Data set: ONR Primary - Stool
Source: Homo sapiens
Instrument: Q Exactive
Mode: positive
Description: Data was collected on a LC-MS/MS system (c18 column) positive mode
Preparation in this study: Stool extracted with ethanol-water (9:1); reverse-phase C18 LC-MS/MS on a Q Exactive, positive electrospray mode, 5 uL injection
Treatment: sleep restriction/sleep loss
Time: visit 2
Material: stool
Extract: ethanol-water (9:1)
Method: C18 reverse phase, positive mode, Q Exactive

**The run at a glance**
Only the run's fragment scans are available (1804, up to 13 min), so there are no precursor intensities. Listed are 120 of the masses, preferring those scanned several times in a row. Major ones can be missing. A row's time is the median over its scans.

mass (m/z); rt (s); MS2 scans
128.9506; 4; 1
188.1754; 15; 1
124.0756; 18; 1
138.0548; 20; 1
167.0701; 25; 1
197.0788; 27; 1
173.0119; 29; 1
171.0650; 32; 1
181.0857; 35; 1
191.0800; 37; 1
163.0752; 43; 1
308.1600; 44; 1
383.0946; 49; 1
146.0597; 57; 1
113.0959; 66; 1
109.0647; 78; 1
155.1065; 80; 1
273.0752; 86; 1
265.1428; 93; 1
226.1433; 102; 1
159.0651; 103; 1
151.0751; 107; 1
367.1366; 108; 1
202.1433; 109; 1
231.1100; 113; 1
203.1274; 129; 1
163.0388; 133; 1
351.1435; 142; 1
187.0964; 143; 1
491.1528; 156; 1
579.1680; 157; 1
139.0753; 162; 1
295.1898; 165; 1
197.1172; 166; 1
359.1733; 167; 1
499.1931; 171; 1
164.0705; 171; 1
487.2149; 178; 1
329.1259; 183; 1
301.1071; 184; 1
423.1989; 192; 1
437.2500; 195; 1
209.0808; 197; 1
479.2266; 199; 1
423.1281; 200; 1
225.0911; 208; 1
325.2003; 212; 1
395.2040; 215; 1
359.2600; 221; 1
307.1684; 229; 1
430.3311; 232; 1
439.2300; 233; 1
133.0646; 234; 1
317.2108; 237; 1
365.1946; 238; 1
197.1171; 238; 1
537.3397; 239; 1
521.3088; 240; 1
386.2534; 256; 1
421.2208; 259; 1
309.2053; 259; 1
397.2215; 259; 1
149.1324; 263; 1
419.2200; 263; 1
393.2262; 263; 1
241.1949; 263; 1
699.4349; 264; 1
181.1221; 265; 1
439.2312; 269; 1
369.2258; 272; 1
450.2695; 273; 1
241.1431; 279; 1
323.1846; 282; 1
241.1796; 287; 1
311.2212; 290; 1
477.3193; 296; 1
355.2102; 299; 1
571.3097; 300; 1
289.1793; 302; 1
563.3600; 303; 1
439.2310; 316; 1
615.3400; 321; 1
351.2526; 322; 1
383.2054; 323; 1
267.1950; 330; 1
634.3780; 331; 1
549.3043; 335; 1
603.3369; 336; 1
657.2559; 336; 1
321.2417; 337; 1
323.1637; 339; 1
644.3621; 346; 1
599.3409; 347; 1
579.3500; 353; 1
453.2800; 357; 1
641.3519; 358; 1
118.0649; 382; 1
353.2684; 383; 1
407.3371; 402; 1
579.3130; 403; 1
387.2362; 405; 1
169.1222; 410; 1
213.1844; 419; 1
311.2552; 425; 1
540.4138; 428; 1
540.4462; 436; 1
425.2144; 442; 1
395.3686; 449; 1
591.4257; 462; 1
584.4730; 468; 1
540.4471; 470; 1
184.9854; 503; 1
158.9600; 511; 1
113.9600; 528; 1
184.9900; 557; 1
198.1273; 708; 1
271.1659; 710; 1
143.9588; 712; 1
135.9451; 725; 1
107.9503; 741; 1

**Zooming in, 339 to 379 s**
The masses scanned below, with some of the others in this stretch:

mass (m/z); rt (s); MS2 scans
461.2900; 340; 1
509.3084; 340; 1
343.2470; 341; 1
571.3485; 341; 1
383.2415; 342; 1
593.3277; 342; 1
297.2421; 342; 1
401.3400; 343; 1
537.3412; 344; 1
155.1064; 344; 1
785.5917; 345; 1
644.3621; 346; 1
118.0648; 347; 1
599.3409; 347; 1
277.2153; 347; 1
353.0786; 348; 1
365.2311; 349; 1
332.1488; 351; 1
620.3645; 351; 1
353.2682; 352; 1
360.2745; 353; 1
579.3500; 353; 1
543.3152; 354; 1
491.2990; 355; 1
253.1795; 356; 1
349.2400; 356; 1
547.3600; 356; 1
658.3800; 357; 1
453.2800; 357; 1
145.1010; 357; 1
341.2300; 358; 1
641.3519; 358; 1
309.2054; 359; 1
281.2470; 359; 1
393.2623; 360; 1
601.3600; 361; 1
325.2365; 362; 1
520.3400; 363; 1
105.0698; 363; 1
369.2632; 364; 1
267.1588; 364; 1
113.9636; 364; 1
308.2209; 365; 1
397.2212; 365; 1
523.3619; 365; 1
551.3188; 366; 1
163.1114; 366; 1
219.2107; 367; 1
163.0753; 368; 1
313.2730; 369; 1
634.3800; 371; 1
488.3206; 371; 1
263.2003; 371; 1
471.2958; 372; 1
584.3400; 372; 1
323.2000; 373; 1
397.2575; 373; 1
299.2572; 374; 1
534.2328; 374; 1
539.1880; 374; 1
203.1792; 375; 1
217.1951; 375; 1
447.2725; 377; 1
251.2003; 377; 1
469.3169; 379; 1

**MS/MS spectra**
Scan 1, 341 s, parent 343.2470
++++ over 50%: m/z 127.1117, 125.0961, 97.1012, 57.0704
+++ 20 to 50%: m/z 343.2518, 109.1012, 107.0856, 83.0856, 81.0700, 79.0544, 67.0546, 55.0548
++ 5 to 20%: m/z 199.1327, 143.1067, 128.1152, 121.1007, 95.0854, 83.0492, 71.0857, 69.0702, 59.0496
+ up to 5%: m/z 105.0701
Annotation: Ion formula probably C19H35O5+.
Assigned peaks: 55.0548: C4H7+; 57.0704: C4H9+; 59.0496: C3H7O+; 67.0546: C5H7+; 69.0702: C5H9+; 71.0857: C5H11+; 79.0544: C6H7+; 81.0700: C6H9+; 83.0492: C5H7O+; 83.0856: C6H11+; 95.0854: C7H11+; 97.1012: C7H13+; 105.0701: C8H9+; 107.0856: C8H11+; 109.1012: C8H13+; 127.1117: C8H15O+; 143.1067: C8H15O2+; 199.1327: C11H19O3+; 343.2518: C19H35O5+ (precursor)

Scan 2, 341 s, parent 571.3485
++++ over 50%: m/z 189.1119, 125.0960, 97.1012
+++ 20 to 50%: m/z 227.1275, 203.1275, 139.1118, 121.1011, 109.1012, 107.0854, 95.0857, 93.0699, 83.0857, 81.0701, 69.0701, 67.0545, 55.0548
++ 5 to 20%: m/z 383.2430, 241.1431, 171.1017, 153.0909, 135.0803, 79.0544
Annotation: Small ions: 171.1017 C9H15O3+, 153.0909 C9H13O2+, 139.1118 C9H15O+, 109.1012 C8H13+, 107.0854 C8H11+, 97.1012 C7H13+, 95.0857 C7H11+, 93.0699 C7H9+, 83.0857 C6H11+, 81.0701 C6H9+, 79.0544 C6H7+, 69.0701 C5H9+, 67.0545 C5H7+. Formula candidates: C30H51O10+ 0.44; C31H47N4O6+ 0.20.

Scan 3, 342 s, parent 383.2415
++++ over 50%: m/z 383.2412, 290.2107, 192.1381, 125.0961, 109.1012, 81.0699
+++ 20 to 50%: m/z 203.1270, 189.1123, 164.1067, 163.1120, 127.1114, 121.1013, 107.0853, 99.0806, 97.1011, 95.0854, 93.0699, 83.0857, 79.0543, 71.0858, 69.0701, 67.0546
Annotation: Small ions: 164.1067 C10H14NO+, 163.1120 C11H15O+, 127.1114 C8H15O+, 109.1012 C8H13+, 107.0853 C8H11+, 99.0806 C6H11O+, 97.1011 C7H13+, 95.0854 C7H11+, 93.0699 C7H9+, 83.0857 C6H11+, 81.0699 C6H9+, 79.0543 C6H7+, 71.0858 C5H11+, 69.0701 C5H9+, 67.0546 C5H7+.

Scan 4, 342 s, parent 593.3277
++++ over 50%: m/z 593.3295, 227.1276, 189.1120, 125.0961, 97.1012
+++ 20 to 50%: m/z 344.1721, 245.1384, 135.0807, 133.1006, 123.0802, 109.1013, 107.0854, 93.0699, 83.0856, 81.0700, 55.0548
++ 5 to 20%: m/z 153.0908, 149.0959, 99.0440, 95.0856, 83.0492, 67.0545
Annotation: Small ions: 149.0959 C10H13O+, 109.1013 C8H13+, 107.0854 C8H11+, 99.0440 C5H7O2+, 97.1012 C7H13+, 95.0856 C7H11+, 93.0699 C7H9+, 83.0856 C6H11+, 83.0492 C5H7O+, 81.0700 C6H9+, 67.0545 C5H7+. Formula candidates: C27H49N2O12+ 0.26.

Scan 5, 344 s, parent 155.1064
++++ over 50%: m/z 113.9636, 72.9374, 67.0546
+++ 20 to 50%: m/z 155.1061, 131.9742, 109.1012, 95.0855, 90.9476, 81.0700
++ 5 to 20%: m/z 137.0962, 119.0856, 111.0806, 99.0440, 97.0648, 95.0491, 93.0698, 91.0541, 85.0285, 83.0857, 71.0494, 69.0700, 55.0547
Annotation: Ion C9H15O2+, likely [M+H]+ of C9H14O2; structure open.
Assigned peaks: 55.0547: C4H7+; 67.0546: C5H7+ loss of C4H8O2; 69.0700: C5H9+ loss of C4H6O2; 71.0494: C4H7O+ loss of C5H8O; 81.0700: C6H9+ loss of C3H6O2; 83.0857: C6H11+ loss of C3H4O2; 85.0285: C4H5O2+ loss of C5H10; 91.0541: C7H7+; 93.0698: C7H9+ loss of C2H6O2; 95.0491: C6H7O+ loss of C3H8O; 95.0855: C7H11+ loss of C2H4O2; 97.0648: C6H9O+ loss of C3H6O; 99.0440: C5H7O2+ loss of C4H8; 109.1012: C8H13+ loss of CH2O2; 111.0806: C7H11O+ loss of C2H4O; 119.0856: C9H11+ loss of 2 H2O; 137.0962: C9H13O+ loss of H2O; 155.1061: C9H15O2+ (precursor)

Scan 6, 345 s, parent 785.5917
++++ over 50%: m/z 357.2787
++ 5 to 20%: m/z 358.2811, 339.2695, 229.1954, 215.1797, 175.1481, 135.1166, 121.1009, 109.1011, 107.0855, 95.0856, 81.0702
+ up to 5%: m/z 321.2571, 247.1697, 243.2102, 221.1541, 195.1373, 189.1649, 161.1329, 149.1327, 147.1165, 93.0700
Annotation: Composition C48H81O8+; not identified further. A better scan would help confirm this.
Assigned peaks: 81.0702: C6H9+; 95.0856: C7H11+; 107.0855: C8H11+; 109.1011: C8H13+; 135.1166: C10H15+; 149.1327: C11H17+; 175.1481: C13H19+; 195.1373: C12H19O2+; 215.1797: C16H23+; 229.1954: C17H25+; 357.2787: C24H37O2+

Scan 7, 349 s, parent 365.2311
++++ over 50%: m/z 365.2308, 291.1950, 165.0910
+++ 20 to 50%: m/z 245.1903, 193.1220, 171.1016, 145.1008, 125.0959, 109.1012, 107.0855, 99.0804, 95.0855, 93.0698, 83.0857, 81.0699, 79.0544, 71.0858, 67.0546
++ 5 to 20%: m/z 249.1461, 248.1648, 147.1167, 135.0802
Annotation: Composition C21H33O5+; not identified further.
Assigned peaks: 67.0546: C5H7+; 71.0858: C5H11+; 79.0544: C6H7+; 81.0699: C6H9+; 83.0857: C6H11+; 93.0698: C7H9+; 95.0855: C7H11+; 99.0804: C6H11O+; 107.0855: C8H11+; 109.1012: C8H13+; 145.1008: C11H13+; 147.1167: C11H15+; 165.0910: C10H13O2+; 171.1016: C9H15O3+; 193.1220: C12H17O2+; 245.1903: C17H25O+; 291.1950: C18H27O3+ loss of C3H6O2; 365.2308: C21H33O5+ (precursor)

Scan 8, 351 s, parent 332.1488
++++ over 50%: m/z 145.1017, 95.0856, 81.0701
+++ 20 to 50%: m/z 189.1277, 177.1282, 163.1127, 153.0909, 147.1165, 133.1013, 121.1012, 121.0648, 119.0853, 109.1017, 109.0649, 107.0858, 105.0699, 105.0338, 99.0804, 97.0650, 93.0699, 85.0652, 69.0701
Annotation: Ion formula probably C18H22NO5+.
Assigned peaks: 69.0701: C5H9+; 81.0701: C6H9+; 85.0652: C5H9O+; 93.0699: C7H9+; 95.0856: C7H11+; 97.0650: C6H9O+; 99.0804: C6H11O+; 105.0338: C7H5O+; 105.0699: C8H9+; 107.0858: C8H11+; 109.0649: C7H9O+; 109.1017: C8H13+; 119.0853: C9H11+; 121.0648: C8H9O+; 133.1013: C10H13+; 145.1017: C11H13+; 147.1165: C11H15+; 153.0909: C9H13O2+; 163.1127: C11H15O+; 177.1282: C12H17O+; 189.1277: C13H17O+

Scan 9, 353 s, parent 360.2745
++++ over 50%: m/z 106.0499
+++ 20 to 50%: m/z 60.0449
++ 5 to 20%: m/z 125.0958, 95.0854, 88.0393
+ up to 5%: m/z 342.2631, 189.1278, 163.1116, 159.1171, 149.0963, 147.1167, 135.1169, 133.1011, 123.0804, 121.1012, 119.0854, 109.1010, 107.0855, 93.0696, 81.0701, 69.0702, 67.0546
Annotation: Ion C19H38NO5+, likely [M+H]+ of C19H37NO5; structure open. Class: Carboxylic acids and derivatives.
Assigned peaks: 60.0449: C2H6NO+; 81.0701: C6H9+; 88.0393: C3H6NO2+; 95.0854: C7H11+; 106.0499: C3H8NO3+; 107.0855: C8H11+; 189.1278: C13H17O+

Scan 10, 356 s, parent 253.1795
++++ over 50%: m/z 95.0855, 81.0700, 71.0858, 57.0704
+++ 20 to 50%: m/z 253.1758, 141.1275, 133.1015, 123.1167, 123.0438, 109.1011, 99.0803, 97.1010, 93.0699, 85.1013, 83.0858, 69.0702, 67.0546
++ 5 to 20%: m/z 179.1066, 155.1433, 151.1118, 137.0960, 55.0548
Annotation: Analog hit: FA 18:3;O | [M+H]+ | delta -42.0470 | -C3H6. 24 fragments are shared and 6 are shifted. That gives C15H24O3 ([M+H]+). The scaffold is a hypothesis.
Assigned peaks: 55.0548: C4H7+; 57.0704: C4H9+; 67.0546: C5H7+; 69.0702: C5H9+; 71.0858: C5H11+; 81.0700: C6H9+; 83.0858: C6H11+; 85.1013: C6H13+; 93.0699: C7H9+; 95.0855: C7H11+; 97.1010: C7H13+; 99.0803: C6H11O+; 109.1011: C8H13+; 123.1167: C9H15+; 133.1015: C10H13+; 137.0960: C9H13O+; 151.1118: C10H15O+

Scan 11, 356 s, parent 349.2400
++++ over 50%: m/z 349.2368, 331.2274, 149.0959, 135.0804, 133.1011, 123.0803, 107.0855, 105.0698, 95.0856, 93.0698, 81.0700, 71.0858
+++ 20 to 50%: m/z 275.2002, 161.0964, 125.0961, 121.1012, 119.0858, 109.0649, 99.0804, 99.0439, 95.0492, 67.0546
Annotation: Ion C18H37O4S+; neutral C18H36O4S, RDBE 1; structure open.
Assigned peaks: 67.0546: C5H7+; 71.0858: C5H11+; 81.0700: C6H9+; 93.0698: C7H9+; 95.0492: C6H7O+; 95.0856: C7H11+; 99.0439: C5H7O2+; 99.0804: C6H11O+; 105.0698: C8H9+; 107.0855: C8H11+; 109.0649: C7H9O+; 119.0858: C9H11+; 133.1011: C10H13+; 149.0959: C10H13O+; 161.0964: C11H13O+; 349.2368: C18H37O4S+ (precursor)

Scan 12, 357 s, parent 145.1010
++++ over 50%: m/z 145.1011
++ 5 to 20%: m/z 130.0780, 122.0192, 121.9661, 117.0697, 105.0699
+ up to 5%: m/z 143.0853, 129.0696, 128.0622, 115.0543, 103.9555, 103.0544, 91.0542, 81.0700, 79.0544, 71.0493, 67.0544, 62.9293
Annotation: Composition C11H13+; not identified further.
Assigned peaks: 67.0544: C5H7+ loss of C6H6; 91.0542: C7H7+ loss of C4H6; 103.0544: C8H7+ loss of C3H6; 105.0699: C8H9+ loss of C3H4; 115.0543: C9H7+ loss of C2H6; 117.0697: C9H9+ loss of C2H4; 129.0696: C10H9+ loss of CH4; 130.0780: C10H10+•; 145.1011: C11H13+ (precursor)

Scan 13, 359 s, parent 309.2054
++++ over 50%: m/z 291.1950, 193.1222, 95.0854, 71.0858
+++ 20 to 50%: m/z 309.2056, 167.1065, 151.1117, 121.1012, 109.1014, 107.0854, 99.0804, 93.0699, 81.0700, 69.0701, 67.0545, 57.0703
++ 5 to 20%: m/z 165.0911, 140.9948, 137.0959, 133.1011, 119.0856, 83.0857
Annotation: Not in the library, but it fragments like FA 18:3;O offset by +13.9793 = +O -H2. (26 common, 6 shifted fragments) Formula C18H28O4, [M+H]+. The scaffold is a hypothesis.
Assigned peaks: 57.0703: C4H9+; 67.0545: C5H7+; 69.0701: C5H9+; 71.0858: C5H11+; 81.0700: C6H9+; 83.0857: C6H11+; 93.0699: C7H9+; 95.0854: C7H11+; 99.0804: C6H11O+; 107.0854: C8H11+; 109.1014: C8H13+; 119.0856: C9H11+; 133.1011: C10H13+; 137.0959: C9H13O+; 151.1117: C10H15O+; 165.0911: C10H13O2+; 167.1065: C10H15O2+; 193.1222: C12H17O2+; 291.1950: C18H27O3+ loss of H2O; 309.2056: C18H29O4+ (precursor)

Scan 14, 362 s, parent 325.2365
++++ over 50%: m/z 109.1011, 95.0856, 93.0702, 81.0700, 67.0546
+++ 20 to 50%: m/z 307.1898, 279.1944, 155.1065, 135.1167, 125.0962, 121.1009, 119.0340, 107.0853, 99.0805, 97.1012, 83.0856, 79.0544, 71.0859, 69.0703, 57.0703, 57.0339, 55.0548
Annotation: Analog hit: MG 16:1 | [M+H-H2O]+ | delta +13.9793 | +O -H2. (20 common, 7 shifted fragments) Ion formula C19H33O4+. Reads as CH2 oxidized to a carbonyl. The scaffold is a hypothesis.
Assigned peaks: 55.0548: C4H7+; 57.0339: C3H5O+; 57.0703: C4H9+; 67.0546: C5H7+; 69.0703: C5H9+; 71.0859: C5H11+; 79.0544: C6H7+; 81.0700: C6H9+; 83.0856: C6H11+; 93.0702: C7H9+; 95.0856: C7H11+; 97.1012: C7H13+; 99.0805: C6H11O+; 107.0853: C8H11+; 109.1011: C8H13+; 135.1167: C10H15+

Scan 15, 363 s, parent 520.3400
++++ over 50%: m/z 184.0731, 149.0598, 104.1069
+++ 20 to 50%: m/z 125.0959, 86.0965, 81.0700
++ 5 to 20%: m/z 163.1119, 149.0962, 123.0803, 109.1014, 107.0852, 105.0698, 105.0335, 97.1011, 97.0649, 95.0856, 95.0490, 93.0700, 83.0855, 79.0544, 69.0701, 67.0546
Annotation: Level 3: LPC 18:2 | C26H50NO7P | [M+H]+.
Assigned peaks: 67.0546: C5H7+; 69.0701: C5H9+; 79.0544: C6H7+; 81.0700: C6H9+; 83.0855: C6H11+; 86.0965: C5H12N+; 93.0700: C7H9+; 95.0490: C6H7O+; 95.0856: C7H11+; 97.0649: C6H9O+; 97.1011: C7H13+; 104.1069: C5H14NO+; 105.0335: C7H5O+; 105.0698: C8H9+; 107.0852: C8H11+; 109.1014: C8H13+; 149.0598: C9H9O2+; 149.0962: C10H13O+; 163.1119: C11H15O+; 184.0731: C5H15NO4P+

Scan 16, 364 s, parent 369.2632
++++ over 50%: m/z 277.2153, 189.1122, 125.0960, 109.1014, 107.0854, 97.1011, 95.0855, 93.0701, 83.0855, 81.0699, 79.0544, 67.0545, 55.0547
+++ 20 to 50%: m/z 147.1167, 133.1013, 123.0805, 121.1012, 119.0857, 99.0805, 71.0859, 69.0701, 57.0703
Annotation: Composition C21H37O5+; not identified further.
Assigned peaks: 55.0547: C4H7+; 57.0703: C4H9+; 67.0545: C5H7+; 69.0701: C5H9+; 71.0859: C5H11+; 79.0544: C6H7+; 81.0699: C6H9+; 83.0855: C6H11+; 93.0701: C7H9+; 95.0855: C7H11+; 97.1011: C7H13+; 99.0805: C6H11O+; 107.0854: C8H11+; 109.1014: C8H13+; 119.0857: C9H11+; 133.1013: C10H13+; 147.1167: C11H15+; 189.1122: C9H17O4+; 277.2153: C18H29O2+ loss of C3H8O3

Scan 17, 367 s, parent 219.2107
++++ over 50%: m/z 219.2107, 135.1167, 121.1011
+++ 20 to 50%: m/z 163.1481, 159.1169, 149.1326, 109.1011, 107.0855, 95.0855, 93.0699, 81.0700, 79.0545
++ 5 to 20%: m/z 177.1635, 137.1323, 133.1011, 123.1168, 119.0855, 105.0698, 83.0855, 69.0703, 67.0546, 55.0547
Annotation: Composition C16H27+; not identified further.
Assigned peaks: 55.0547: C4H7+; 67.0546: C5H7+; 69.0703: C5H9+; 79.0545: C6H7+; 81.0700: C6H9+; 83.0855: C6H11+; 93.0699: C7H9+; 95.0855: C7H11+; 105.0698: C8H9+; 107.0855: C8H11+; 109.1011: C8H13+; 119.0855: C9H11+; 123.1168: C9H15+ loss of C7H12; 133.1011: C10H13+ loss of C6H14; 135.1167: C10H15+ loss of C6H12; 137.1323: C10H17+ loss of C6H10; 149.1326: C11H17+ loss of C5H10; 163.1481: C12H19+ loss of C4H8; 177.1635: C13H21+ loss of C3H6; 219.2107: C16H27+ (precursor)

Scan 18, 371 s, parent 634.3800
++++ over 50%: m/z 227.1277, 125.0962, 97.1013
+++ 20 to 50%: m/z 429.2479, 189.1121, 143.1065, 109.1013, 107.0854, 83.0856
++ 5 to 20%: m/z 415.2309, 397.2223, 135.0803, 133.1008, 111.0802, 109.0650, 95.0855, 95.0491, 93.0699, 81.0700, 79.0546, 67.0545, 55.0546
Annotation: Ion C31H56NO12+, likely [M+NH4]+ of C31H52O12; structure open.
Assigned peaks: 55.0546: C4H7+; 67.0545: C5H7+; 79.0546: C6H7+; 81.0700: C6H9+; 83.0856: C6H11+; 93.0699: C7H9+; 95.0491: C6H7O+; 95.0855: C7H11+; 97.1013: C7H13+; 107.0854: C8H11+; 109.0650: C7H9O+; 109.1013: C8H13+; 111.0802: C7H11O+; 133.1008: C10H13+; 143.1065: C8H15O2+; 189.1121: C9H17O4+; 227.1277: C12H19O4+; 397.2223: C21H33O7+; 429.2479: C22H37O8+

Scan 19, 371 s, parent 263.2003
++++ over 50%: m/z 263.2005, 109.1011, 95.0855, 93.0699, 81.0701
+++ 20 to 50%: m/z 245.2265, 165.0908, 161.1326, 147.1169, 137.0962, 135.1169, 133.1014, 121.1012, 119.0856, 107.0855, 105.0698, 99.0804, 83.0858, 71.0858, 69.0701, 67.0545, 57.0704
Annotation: Composition C17H27O2+; not identified further.
Assigned peaks: 57.0704: C4H9+; 67.0545: C5H7+; 69.0701: C5H9+; 71.0858: C5H11+; 81.0701: C6H9+; 83.0858: C6H11+; 93.0699: C7H9+; 95.0855: C7H11+; 99.0804: C6H11O+; 105.0698: C8H9+; 107.0855: C8H11+; 109.1011: C8H13+; 119.0856: C9H11+; 133.1014: C10H13+; 135.1169: C10H15+; 137.0962: C9H13O+; 147.1169: C11H15+; 161.1326: C12H17+; 165.0908: C10H13O2+ loss of C7H14; 263.2005: C17H27O2+ (precursor)

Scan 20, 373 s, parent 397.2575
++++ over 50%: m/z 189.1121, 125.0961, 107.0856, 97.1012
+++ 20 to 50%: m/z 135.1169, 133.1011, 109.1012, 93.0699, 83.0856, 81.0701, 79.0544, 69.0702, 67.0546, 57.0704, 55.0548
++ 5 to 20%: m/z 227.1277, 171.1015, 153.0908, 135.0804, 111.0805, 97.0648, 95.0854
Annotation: Ion formula probably C22H37O6+.
Assigned peaks: 55.0548: C4H7+; 57.0704: C4H9+; 67.0546: C5H7+; 69.0702: C5H9+; 79.0544: C6H7+; 81.0701: C6H9+; 83.0856: C6H11+; 93.0699: C7H9+; 95.0854: C7H11+; 97.0648: C6H9O+; 97.1012: C7H13+; 107.0856: C8H11+; 109.1012: C8H13+; 111.0805: C7H11O+; 133.1011: C10H13+; 135.1169: C10H15+; 153.0908: C9H13O2+; 171.1015: C9H15O3+; 189.1121: C9H17O4+; 227.1277: C12H19O4+

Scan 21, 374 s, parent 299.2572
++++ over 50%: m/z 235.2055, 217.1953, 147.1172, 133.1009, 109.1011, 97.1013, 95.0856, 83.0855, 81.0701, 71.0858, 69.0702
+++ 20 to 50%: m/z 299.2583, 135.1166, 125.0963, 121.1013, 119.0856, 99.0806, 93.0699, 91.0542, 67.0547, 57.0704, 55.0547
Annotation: Level 3: related to FA 18:3;O, with +H4 (+4.0313 Da). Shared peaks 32, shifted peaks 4. Ion C18H35O3+, neutral C18H34O3. Probably four more hydrogens; the site is not known. The formula is firmer than the structure.
Assigned peaks: 55.0547: C4H7+; 57.0704: C4H9+; 67.0547: C5H7+; 69.0702: C5H9+; 71.0858: C5H11+; 81.0701: C6H9+; 83.0855: C6H11+; 91.0542: C7H7+; 93.0699: C7H9+; 95.0856: C7H11+; 97.1013: C7H13+; 99.0806: C6H11O+; 109.1011: C8H13+; 119.0856: C9H11+; 133.1009: C10H13+; 135.1166: C10H15+; 147.1172: C11H15+; 299.2583: C18H35O3+ (precursor)

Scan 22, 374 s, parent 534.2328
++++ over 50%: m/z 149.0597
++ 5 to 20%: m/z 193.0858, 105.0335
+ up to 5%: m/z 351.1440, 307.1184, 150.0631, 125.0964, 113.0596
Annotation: Ion C27H36NO10+, likely [M+NH4]+ of C27H32O10; structure open. Class: Benzene and substituted derivatives.
Ranked candidates for C27H32O10 [M+NH4]+: 0.20 O=C(CCCC(=O)OCCOCCOC(=O)c1ccccc1)OCCOCCOC(=O)c1ccccc1 (in silico); 0.80 other
Assigned peaks: 105.0335: C7H5O+; 149.0597: C9H9O2+; 193.0858: C11H13O3+

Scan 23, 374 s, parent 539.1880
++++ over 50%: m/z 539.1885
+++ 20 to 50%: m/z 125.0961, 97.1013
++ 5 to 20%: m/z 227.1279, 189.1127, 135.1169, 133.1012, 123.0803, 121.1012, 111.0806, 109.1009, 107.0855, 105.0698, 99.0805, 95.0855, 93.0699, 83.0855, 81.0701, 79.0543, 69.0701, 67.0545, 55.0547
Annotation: Comes out with scan 22, and the two masses fit one molecule, C27H32O10, as [M+NH4]+ there and [M+Na]+ here. So this ion is probably C27H32NaO10+.
Assigned peaks: 55.0547: C4H7+; 67.0545: C5H7+; 69.0701: C5H9+; 79.0543: C6H7+; 81.0701: C6H9+; 83.0855: C6H11+; 93.0699: C7H9+; 95.0855: C7H11+; 97.1013: C7H13+; 99.0805: C6H11O+; 105.0698: C8H9+; 107.0855: C8H11+; 109.1009: C8H13+; 111.0806: C7H11O+; 133.1012: C10H13+; 135.1169: C10H15+; 189.1127: C9H17O4+; 227.1279: C12H19O4+; 539.1885: C27H32NaO10+ (precursor)

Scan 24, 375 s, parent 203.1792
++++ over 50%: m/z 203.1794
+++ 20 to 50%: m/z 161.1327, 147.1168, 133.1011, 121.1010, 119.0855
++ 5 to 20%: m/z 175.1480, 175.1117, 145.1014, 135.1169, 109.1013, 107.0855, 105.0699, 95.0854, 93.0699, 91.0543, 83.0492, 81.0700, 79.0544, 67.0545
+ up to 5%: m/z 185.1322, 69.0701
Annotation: Composition C15H23+; not identified further.
Assigned peaks: 67.0545: C5H7+; 69.0701: C5H9+; 79.0544: C6H7+; 81.0700: C6H9+; 91.0543: C7H7+; 93.0699: C7H9+; 95.0854: C7H11+; 105.0699: C8H9+ loss of C7H14; 107.0855: C8H11+ loss of C7H12; 109.1013: C8H13+ loss of C7H10; 119.0855: C9H11+ loss of C6H12; 133.1011: C10H13+ loss of C5H10; 135.1169: C10H15+ loss of C5H8; 145.1014: C11H13+ loss of C4H10; 147.1168: C11H15+ loss of C4H8; 161.1327: C12H17+ loss of C3H6; 175.1480: C13H19+ loss of C2H4; 203.1794: C15H23+ (precursor)

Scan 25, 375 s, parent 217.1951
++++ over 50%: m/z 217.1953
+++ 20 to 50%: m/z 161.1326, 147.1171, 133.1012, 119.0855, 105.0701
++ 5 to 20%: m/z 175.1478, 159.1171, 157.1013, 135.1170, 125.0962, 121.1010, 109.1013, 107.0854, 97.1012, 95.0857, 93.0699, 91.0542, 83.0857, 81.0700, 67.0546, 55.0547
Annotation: Composition C16H25+; not identified further.
Assigned peaks: 55.0547: C4H7+; 67.0546: C5H7+; 81.0700: C6H9+; 83.0857: C6H11+; 91.0542: C7H7+; 93.0699: C7H9+; 95.0857: C7H11+; 97.1012: C7H13+; 105.0701: C8H9+; 107.0854: C8H11+; 109.1013: C8H13+; 119.0855: C9H11+ loss of C7H14; 133.1012: C10H13+ loss of C6H12; 135.1170: C10H15+ loss of C6H10; 147.1171: C11H15+ loss of C5H10; 159.1171: C12H15+ loss of C4H10; 161.1326: C12H17+ loss of C4H8; 175.1478: C13H19+ loss of C3H6; 217.1953: C16H25+ (precursor)

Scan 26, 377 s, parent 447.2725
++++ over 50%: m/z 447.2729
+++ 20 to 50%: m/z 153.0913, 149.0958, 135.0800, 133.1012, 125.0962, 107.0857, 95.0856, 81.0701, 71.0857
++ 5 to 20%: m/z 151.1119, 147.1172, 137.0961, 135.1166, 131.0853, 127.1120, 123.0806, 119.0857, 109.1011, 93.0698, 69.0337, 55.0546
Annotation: Ion formula probably C24H40NaO6+. This ion alone may not settle the call.
Assigned peaks: 55.0546: C4H7+; 69.0337: C4H5O+; 71.0857: C5H11+; 81.0701: C6H9+; 93.0698: C7H9+; 95.0856: C7H11+; 107.0857: C8H11+; 109.1011: C8H13+; 119.0857: C9H11+; 127.1120: C8H15O+; 131.0853: C10H11+; 133.1012: C10H13+; 135.1166: C10H15+; 137.0961: C9H13O+; 147.1172: C11H15+; 149.0958: C10H13O+; 151.1119: C10H15O+; 153.0913: C9H13O2+; 447.2729: C24H40NaO6+ (precursor)

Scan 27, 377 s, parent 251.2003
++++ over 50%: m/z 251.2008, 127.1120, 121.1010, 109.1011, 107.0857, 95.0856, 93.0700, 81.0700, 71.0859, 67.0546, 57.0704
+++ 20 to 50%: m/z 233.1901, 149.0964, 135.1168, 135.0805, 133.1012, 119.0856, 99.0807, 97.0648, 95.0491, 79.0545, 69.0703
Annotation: Composition C16H27O2+; not identified further.
Assigned peaks: 57.0704: C4H9+; 67.0546: C5H7+; 69.0703: C5H9+; 71.0859: C5H11+; 79.0545: C6H7+; 81.0700: C6H9+; 93.0700: C7H9+; 95.0491: C6H7O+; 95.0856: C7H11+; 97.0648: C6H9O+; 99.0807: C6H11O+; 107.0857: C8H11+; 109.1011: C8H13+; 119.0856: C9H11+; 127.1120: C8H15O+; 133.1012: C10H13+; 135.1168: C10H15+; 149.0964: C10H13O+; 233.1901: C16H25O+ loss of H2O; 251.2008: C16H27O2+ (precursor)

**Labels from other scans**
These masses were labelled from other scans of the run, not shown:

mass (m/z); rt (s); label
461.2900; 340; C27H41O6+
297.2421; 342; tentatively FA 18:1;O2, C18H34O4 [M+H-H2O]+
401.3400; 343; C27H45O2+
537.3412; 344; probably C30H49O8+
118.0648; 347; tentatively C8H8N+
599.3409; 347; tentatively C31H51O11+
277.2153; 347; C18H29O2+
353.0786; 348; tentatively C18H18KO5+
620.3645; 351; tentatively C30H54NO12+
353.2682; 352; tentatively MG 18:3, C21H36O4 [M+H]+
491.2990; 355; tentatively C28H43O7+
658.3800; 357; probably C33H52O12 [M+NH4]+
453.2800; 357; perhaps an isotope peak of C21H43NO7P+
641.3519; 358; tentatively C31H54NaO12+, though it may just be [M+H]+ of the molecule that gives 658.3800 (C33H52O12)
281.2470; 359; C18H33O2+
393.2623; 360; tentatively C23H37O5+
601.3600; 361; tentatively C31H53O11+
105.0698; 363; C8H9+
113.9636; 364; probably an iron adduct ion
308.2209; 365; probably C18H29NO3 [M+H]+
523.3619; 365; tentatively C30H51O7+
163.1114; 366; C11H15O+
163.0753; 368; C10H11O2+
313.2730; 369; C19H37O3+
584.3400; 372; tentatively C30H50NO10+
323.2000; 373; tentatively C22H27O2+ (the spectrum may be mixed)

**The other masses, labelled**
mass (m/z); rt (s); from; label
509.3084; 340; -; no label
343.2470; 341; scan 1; tentatively C19H35O5+
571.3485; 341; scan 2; no label
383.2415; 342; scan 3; no label
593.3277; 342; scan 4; no label
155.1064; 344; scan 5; probably C9H14O2 [M+H]+
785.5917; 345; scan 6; probably C48H81O8+
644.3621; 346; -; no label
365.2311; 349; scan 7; C21H33O5+
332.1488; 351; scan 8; tentatively C18H22NO5+
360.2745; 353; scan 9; probably C19H37NO5 [M+H]+
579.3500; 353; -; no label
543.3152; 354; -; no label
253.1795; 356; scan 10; probably C15H24O3 [M+H]+
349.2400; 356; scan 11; C18H37O4S+
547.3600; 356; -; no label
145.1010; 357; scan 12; C11H13+
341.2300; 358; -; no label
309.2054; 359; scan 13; probably C18H28O4 [M+H]+
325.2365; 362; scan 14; C19H33O4+
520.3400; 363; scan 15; LPC 18:2, C26H50NO7P [M+H]+
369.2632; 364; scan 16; C21H37O5+
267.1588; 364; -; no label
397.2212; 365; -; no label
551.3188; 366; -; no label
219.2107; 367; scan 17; C16H27+
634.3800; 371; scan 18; probably C31H52O12 [M+NH4]+
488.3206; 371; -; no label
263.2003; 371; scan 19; C17H27O2+
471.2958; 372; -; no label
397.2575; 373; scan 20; tentatively C22H37O6+
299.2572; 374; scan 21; C18H35O3+
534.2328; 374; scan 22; probably C27H32O10 [M+NH4]+
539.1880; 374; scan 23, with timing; probably [M+Na]+ of the molecule that gives 534.2328 (C27H32O10)
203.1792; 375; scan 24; C15H23+
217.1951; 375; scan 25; C16H25+
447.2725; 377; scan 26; tentatively C24H40NaO6+
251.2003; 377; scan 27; C16H27O2+
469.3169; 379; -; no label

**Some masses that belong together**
- At 374 s, 2 masses probably come from one molecule, C27H32O10: 534.2328 [M+NH4]+ and 539.1880 [M+Na]+.